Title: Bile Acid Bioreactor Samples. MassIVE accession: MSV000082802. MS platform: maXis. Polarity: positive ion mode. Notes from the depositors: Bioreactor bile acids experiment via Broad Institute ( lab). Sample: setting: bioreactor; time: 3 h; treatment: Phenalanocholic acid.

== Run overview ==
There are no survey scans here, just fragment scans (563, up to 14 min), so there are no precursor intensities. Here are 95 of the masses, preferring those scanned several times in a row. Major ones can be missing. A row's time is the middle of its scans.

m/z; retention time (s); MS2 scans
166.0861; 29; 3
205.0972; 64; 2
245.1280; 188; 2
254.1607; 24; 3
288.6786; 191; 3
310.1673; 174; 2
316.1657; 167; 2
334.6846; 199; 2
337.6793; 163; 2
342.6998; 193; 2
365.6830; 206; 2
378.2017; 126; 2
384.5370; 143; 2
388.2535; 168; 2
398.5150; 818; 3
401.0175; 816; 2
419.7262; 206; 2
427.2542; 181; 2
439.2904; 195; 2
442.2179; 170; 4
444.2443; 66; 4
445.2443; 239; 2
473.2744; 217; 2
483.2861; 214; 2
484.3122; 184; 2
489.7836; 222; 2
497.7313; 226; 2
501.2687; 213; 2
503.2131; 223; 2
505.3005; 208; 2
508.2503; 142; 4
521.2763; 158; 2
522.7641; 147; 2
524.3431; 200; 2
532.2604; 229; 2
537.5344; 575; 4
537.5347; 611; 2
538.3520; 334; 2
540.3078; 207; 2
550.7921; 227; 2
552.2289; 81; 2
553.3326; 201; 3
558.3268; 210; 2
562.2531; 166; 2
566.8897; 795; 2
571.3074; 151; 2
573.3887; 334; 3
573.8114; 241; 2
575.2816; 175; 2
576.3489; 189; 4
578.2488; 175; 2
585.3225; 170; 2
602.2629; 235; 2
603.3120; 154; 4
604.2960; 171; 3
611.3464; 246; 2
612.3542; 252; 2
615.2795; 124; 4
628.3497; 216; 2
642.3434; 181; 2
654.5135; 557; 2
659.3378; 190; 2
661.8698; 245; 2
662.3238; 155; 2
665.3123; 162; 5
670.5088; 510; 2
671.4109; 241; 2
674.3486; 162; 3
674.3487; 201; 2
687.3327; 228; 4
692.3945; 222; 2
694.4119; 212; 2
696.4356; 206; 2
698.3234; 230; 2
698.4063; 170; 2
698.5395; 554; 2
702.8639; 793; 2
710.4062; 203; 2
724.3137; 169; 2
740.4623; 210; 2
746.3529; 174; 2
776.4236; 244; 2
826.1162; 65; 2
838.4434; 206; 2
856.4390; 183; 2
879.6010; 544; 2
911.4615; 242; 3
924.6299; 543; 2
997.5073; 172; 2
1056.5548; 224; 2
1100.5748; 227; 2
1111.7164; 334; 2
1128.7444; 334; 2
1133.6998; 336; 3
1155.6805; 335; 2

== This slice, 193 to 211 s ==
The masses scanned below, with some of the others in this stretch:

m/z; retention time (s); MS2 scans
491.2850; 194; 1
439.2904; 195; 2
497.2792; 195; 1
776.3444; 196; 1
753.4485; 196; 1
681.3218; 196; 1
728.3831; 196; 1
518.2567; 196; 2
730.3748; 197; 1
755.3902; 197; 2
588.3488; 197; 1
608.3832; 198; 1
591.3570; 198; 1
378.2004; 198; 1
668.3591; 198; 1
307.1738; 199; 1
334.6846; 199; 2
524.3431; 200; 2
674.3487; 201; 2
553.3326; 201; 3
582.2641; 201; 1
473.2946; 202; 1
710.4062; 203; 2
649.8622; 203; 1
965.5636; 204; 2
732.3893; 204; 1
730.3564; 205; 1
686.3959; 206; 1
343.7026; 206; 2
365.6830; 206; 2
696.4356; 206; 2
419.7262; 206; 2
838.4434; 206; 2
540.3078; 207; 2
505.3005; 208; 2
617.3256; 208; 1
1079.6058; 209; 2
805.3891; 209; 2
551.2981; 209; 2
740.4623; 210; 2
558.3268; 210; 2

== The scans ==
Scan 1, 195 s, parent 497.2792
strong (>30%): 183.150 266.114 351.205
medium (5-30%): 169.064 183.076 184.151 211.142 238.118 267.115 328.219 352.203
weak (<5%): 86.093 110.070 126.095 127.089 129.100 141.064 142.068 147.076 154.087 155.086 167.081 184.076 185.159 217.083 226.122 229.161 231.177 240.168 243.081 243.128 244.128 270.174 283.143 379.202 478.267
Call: C23H38N5O7+; most likely C23H37N5O7 as [M+H]+. No structure assigned. Class: Polypeptides. What was isolated is the M+1 isotope of that ion.

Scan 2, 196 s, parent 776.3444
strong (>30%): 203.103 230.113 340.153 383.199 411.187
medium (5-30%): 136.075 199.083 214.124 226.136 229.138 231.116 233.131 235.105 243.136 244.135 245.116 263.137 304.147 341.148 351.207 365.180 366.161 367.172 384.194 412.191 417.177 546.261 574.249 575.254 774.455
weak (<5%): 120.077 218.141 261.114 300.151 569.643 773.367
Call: C35H50N7O13+; most likely C35H49N7O13 as [M+H]+. No structure assigned. Class: Polypeptides.
Peak assignments:
  120.077: C3H10N3O2+
  136.075: C8H10NO+
  226.136: C14H16N3+
  235.105: C7H15N4O5+

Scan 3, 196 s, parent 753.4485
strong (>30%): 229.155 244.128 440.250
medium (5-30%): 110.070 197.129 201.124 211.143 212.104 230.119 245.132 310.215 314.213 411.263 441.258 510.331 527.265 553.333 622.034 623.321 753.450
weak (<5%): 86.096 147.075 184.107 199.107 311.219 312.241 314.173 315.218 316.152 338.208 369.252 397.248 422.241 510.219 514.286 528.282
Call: C35H61N8O10+; most likely C35H60N8O10 as [M+H]+. No structure assigned.
Peak assignments:
  86.096: C5H12N+
  110.070: C5H8N3+
  197.129: C10H17N2O2+
  201.124: C9H17N2O3+
  212.104: C9H14N3O3+
  229.155: C11H21N2O3+
  510.219: C22H32N5O9+
  527.265: C25H39N2O10+
  623.321: C27H43N8O9+
  753.450: C35H61N8O10+ precursor

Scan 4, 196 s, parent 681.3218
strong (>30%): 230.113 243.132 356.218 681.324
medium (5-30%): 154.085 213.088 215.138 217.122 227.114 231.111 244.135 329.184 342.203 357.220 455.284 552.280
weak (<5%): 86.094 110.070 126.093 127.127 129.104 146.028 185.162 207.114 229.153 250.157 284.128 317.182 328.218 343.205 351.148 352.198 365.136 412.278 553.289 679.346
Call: [M+Na]+ of C32H46N6O9; a weak lead is CC(NC(=O)C(N)C(C)C)C(=O)N1CCCC1C(=O)NC(Cc1ccccc1)C(=O)N1CCCC1C(=O)NC(CCC(=O)O)C(=O)O or something close to it. This ion alone may not settle the call.
Peak assignments:
  552.280: C27H39N5NaO6+
  681.324: C32H46N6NaO9+ precursor

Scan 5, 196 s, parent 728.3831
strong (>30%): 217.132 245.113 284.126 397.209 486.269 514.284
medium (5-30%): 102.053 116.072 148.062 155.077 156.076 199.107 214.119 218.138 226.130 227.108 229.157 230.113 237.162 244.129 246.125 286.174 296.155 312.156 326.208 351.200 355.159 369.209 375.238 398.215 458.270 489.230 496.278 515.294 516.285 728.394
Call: Small ions: 116.072 C5H10NO2+.

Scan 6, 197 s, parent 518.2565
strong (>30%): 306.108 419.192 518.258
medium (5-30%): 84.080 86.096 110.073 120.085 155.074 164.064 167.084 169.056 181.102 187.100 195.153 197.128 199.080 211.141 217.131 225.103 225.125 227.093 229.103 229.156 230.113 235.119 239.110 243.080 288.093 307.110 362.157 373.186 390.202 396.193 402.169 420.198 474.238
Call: C23H37N5NaO7+; most likely C23H37N5O7 as [M+Na]+. No structure assigned. A better scan would help confirm this.
Peak assignments:
  84.080: C5H10N+
  86.096: C5H12N+
  181.102: C14H13+
  225.103: C14H13N2O+
  518.258: C23H37N5NaO7+ precursor

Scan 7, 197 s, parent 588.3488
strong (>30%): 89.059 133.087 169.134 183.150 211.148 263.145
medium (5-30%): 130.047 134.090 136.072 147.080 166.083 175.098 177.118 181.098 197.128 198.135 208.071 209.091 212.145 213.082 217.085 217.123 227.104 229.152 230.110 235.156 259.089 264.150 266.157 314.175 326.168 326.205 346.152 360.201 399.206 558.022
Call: Small ions: 89.059 C4H9O2+.

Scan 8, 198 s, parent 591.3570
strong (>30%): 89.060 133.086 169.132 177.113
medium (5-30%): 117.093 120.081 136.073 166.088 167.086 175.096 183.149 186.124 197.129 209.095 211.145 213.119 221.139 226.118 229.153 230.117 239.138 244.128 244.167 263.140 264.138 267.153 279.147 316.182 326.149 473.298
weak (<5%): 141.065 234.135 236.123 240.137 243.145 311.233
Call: Likely HO-PEG13-OH, OCCOCCOCCOCCOCCOCCOCCOCCOCCOCCOCCOCCOCCO (C26H54O14, [M+H]+). Class: Organooxygen compounds.
Structure candidates for C26H54O14 [M+H]+, most likely first:
  HO-PEG13-OH, OCCOCCOCCOCCOCCOCCOCCOCCOCCOCCOCCOCCOCCO: 85%
  none of these: 15%
Peak assignments:
  89.060: C4H9O2+ (*CCOCCO)
  117.093: C6H13O2+
  133.086: C6H13O3+ (*CCOCCOCCO)
  167.086: C13H11+
  175.096: C8H15O4+
  177.113: C8H17O4+ (*CCOCCOCCOCCO)
  209.095: C15H13O+
  221.139: C10H21O5+ (*CCOCCOCCOCCOCCO)
  279.147: C12H23O7+
  473.298: C21H45O11+ (*COCCOCCOCCOCCOCCOCCOCCOCCOCCOCCO)

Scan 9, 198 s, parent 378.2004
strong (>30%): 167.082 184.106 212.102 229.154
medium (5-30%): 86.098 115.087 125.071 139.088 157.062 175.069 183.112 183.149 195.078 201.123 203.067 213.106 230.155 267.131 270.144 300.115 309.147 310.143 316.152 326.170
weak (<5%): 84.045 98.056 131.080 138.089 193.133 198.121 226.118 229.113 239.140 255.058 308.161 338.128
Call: Reads as magnesium adduct ion (MgC18H30N2O5+).

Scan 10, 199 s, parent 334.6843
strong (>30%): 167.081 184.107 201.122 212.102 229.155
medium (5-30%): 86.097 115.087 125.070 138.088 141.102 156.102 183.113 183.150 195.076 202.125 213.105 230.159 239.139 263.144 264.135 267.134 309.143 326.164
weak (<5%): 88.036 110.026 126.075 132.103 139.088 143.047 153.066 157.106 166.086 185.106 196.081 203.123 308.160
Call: Small ions: 115.087 C5H11N2O+, 86.097 C5H12N+.

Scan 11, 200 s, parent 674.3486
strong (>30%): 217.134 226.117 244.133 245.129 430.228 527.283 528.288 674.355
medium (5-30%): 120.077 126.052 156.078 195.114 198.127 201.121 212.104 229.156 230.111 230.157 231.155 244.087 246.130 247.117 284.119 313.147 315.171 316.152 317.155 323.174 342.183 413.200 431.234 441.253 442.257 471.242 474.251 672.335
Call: Likely CC(C)C(NC(=O)C(CO)NC(=O)C(CCC(N)=O)NC(=O)C1CCCN1C(=O)C1CCCN1C(=O)C(N)Cc1ccccc1)C(=O)O or a close isomer (C32H47N7O9, [M+H]+).
Peak assignments:
  120.077: C3H10N3O2+
  195.114: C10H15N2O2+
  198.127: C14H16N+
  212.104: C9H14N3O3+
  217.134: C13H17N2O+
  229.156: C11H21N2O3+
  230.157: C15H20NO+
  231.155: C8H19N6O2+
  245.129: C14H17N2O2+
  674.355: C32H48N7O9+ precursor

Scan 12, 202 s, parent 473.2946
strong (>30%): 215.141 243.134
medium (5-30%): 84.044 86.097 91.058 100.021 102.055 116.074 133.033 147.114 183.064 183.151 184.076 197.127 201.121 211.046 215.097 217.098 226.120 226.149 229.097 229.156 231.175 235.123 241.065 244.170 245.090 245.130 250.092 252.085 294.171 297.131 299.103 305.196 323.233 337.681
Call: C22H41N4O7+; most likely C22H40N4O7 as [M+H]+. No structure assigned. A better scan would help confirm this.
Peak assignments:
  84.044: C4H6NO+
  86.097: C5H12N+
  102.055: C4H8NO2+
  147.114: C6H15N2O2+
  183.151: C10H19N2O+
  184.076: C12H10NO+
  197.127: C10H17N2O2+
  201.121: C9H17N2O3+
  211.046: C7H7N4O4+
  215.097: C4H15N4O6+
  215.141: C10H19N2O3+
  217.098: C12H13N2O2+
  226.120: C10H16N3O3+
  229.097: C13H13N2O2+
  229.156: C11H21N2O3+
  231.175: C16H23O+
  235.123: C16H15N2+
  243.134: C11H19N2O4+
  244.170: C16H22NO+
  250.092: C9H16NO7+
  294.171: C16H24NO4+
  297.131: C15H21O6+
  305.196: C15H29O6+

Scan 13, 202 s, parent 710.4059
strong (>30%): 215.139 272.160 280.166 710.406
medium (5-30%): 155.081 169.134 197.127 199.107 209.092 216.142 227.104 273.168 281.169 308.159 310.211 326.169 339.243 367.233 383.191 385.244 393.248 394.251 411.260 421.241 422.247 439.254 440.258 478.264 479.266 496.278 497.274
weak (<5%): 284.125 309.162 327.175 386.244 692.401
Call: [M+H]+ of C33H55N7O10; a weak lead is CC(C)CC(NC(=O)C(NC(=O)C1CCCN1C(=O)C(N)CCC(=O)O)C(C)C)C(=O)NCC(=O)N1CCCC1C(=O)NC(C(=O)O)C(C)C or something close to it.
Peak assignments:
  155.081: C7H11N2O2+
  169.134: C9H17N2O+
  199.107: C9H15N2O3+
  209.092: C10H13N2O3+
  215.139: C10H19N2O3+
  280.166: C14H22N3O3+
  692.401: C33H54N7O9+
  710.406: C33H56N7O10+ precursor

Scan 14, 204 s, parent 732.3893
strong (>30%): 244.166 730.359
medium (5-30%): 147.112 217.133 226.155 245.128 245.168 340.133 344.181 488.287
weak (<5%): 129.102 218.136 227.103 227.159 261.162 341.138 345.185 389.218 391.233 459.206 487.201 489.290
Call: Comes out with scan 13, and together they fit one molecule, C33H55N7O10, as [M+H]+ there and [M+Na]+ here. Without that clue: C35H54N7O10+; most likely C35H53N7O10 as [M+H]+. No structure assigned. A better scan would help confirm this.
Peak assignments:
  147.112: C6H15N2O2+
  217.133: C13H17N2O+
  226.155: C11H20N3O2+
  244.166: C11H22N3O3+
  245.128: C14H17N2O2+

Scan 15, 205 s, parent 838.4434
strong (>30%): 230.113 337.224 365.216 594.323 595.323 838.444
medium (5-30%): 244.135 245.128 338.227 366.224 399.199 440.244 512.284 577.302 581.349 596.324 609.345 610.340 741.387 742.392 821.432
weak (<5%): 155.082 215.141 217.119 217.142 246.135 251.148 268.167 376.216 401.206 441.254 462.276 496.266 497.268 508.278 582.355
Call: [M+H]+ of C41H59N9O10; a weak lead is CCC(C)C(NC(=O)C1CCCN1C(=O)CNC(=O)C1CCCN1C(=O)C(Cc1ccccc1)NC(=O)C1CCCN1)C(=O)N1CCCC1C(=O)NC(CC(N)=O)C(=O)O or something close to it.
Peak assignments:
  215.141: C10H19N2O3+
  838.444: C41H60N9O10+ precursor

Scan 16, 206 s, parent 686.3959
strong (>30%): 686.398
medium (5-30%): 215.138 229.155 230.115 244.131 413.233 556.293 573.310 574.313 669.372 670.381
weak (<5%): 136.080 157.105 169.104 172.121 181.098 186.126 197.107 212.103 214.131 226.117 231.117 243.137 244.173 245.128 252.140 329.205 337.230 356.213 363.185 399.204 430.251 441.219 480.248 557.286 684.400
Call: Ion formula probably C33H52N9O7+.
Structure candidates for C33H51N9O7 [M+H]+, most likely first:
  CCC(C)C(NC(=O)C1CCCN1C(=O)C(Cc1ccccc1)NC(=O)C1CCCN1C(=O)CNC(=O)C(N)CCCNC(=N)N)C(=O)O: 40%
  none of these: 60%
Peak assignments:
  172.121: C6H14N5O+
  181.098: C9H13N2O2+
  186.126: C13H16N+
  197.107: C13H13N2+
  212.103: C9H14N3O3+
  214.131: C8H16N5O2+
  399.204: C21H27N4O4+
  441.219: C17H29N8O6+
  669.372: C33H49N8O7+
  686.398: C33H52N9O7+ precursor

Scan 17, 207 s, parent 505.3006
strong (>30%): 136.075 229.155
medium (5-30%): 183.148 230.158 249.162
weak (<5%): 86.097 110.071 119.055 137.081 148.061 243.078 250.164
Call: [M+H]+ of C26H40N4O6; a weak lead is CCC(C)C(NC(=O)C1CCCN1C(=O)C(NC(=O)C(N)Cc1ccc(O)cc1)C(C)CC)C(=O)O or something close to it.
Structure candidates for C26H40N4O6 [M+H]+, most likely first:
  CCC(C)C(NC(=O)C1CCCN1C(=O)C(NC(=O)C(N)Cc1ccc(O)cc1)C(C)CC)C(=O)O: 38%
  CCC(C)C(NC(=O)C1CCCN1C(=O)C(CC(C)C)NC(=O)C(N)Cc1ccc(O)cc1)C(=O)O (in silico): 3%
  CCC(C)C(NC(=O)C(N)Cc1ccc(O)cc1)C(=O)N1CCCC1C(=O)NC(CC(C)C)C(=O)O (in silico): 3%
  none of these: 56%
Peak assignments:
  86.097: C5H12N+
  136.075: C8H10NO+
  183.148: C10H19N2O+
  229.155: C11H21N2O3+

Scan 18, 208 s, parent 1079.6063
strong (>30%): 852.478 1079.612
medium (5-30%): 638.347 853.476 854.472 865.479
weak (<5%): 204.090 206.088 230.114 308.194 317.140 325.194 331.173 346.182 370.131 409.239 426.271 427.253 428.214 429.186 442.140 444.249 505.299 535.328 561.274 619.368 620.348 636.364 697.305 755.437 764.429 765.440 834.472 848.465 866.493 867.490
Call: C49H83N12O15+; most likely C49H82N12O15 as [M+H]+. No structure assigned. A better scan would help confirm this.
Structure candidates for C49H82N12O15 [M+H]+, most likely first:
  CCC(C)C(NC(=O)C(N)CC(N)=O)C(=O)N1CCCC1C(=O)N1CCCC1C(=O)NC(CC(C)C)C(=O)NC(C(=O)NC(CCC(N)=O)C(=O)NC(C(=O)N1CCCC1C(=O)NC(C(=O)O)C(C)C)C(C)O)C(C)O: 28%
  none of these: 72%

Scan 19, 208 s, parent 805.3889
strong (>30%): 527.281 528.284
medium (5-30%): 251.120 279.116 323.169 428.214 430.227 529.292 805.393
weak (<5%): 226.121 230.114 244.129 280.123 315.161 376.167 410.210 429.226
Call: C37H57N8O10S+; most likely C37H56N8O10S as [M+H]+. No structure assigned.
Structure candidates for C37H56N8O10S [M+H]+, most likely first:
  CSCCC(N)C(=O)NC(Cc1ccccc1)C(=O)N1CCCC1C(=O)N1CCCC1C(=O)NC(CCC(N)=O)C(=O)NC(CO)C(=O)NC(C(=O)O)C(C)C (in silico): 21%
  none of these: 79%

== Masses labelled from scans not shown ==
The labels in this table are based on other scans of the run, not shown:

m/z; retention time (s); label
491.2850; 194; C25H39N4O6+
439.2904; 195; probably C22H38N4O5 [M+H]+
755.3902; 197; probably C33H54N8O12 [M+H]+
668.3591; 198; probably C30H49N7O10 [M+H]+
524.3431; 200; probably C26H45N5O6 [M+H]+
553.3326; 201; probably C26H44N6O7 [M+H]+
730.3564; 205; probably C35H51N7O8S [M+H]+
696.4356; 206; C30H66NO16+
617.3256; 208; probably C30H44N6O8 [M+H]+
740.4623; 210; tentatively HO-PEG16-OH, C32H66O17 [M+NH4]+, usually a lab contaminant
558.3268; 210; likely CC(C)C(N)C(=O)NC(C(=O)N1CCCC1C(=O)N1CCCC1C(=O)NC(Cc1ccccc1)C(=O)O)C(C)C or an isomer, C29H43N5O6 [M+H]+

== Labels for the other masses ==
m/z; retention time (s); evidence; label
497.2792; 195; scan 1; perhaps an isotope peak of C23H38N5O7+
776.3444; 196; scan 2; probably C35H49N7O13 [M+H]+
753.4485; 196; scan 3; probably C35H60N8O10 [M+H]+
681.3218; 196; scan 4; tentatively CC(NC(=O)C(N)C(C)C)C(=O)N1CCCC1C(=O)NC(Cc1ccccc1)C(=O)N1CCCC1C(=O)NC(CCC(=O)O)C(=O)O or an isomer, C32H46N6O9 [M+Na]+
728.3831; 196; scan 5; unassigned
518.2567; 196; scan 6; probably C23H37N5O7 [M+Na]+
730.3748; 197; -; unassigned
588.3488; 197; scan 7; unassigned
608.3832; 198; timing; probably [M+NH4]+ of the molecule that gives 591.3570 (likely HO-PEG13-OH), usually a lab contaminant
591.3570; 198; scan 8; likely HO-PEG13-OH, C26H54O14 [M+H]+, usually a lab contaminant
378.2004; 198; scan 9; probably a magnesium adduct ion
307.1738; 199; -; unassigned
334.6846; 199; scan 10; unassigned
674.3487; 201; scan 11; likely CC(C)C(NC(=O)C(CO)NC(=O)C(CCC(N)=O)NC(=O)C1CCCN1C(=O)C1CCCN1C(=O)C(N)Cc1ccccc1)C(=O)O or an isomer, C32H47N7O9 [M+H]+
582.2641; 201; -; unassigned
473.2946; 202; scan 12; probably C22H40N4O7 [M+H]+
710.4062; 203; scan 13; tentatively CC(C)CC(NC(=O)C(NC(=O)C1CCCN1C(=O)C(N)CCC(=O)O)C(C)C)C(=O)NCC(=O)N1CCCC1C(=O)NC(C(=O)O)C(C)C or an isomer, C33H55N7O10 [M+H]+
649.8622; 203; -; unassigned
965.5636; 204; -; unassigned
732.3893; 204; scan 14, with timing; probably C35H53N7O10 [M+H]+, though it may just be [M+Na]+ of the molecule that gives 710.4062 (C33H55N7O10)
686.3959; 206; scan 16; tentatively C33H52N9O7+
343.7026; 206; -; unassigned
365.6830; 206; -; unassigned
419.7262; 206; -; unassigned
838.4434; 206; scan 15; tentatively CCC(C)C(NC(=O)C1CCCN1C(=O)CNC(=O)C1CCCN1C(=O)C(Cc1ccccc1)NC(=O)C1CCCN1)C(=O)N1CCCC1C(=O)NC(CC(N)=O)C(=O)O or an isomer, C41H59N9O10 [M+H]+
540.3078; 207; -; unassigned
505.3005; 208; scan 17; tentatively CCC(C)C(NC(=O)C1CCCN1C(=O)C(NC(=O)C(N)Cc1ccc(O)cc1)C(C)CC)C(=O)O or an isomer, C26H40N4O6 [M+H]+
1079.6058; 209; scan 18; probably C49H82N12O15 [M+H]+
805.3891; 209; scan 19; probably C37H56N8O10S [M+H]+
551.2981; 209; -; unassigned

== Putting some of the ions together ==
- At 198 s, 2 masses probably come from one molecule, likely HO-PEG13-OH (C26H54O14), usually a lab contaminant: 591.3570 [M+H]+ and 608.3832 [M+NH4]+.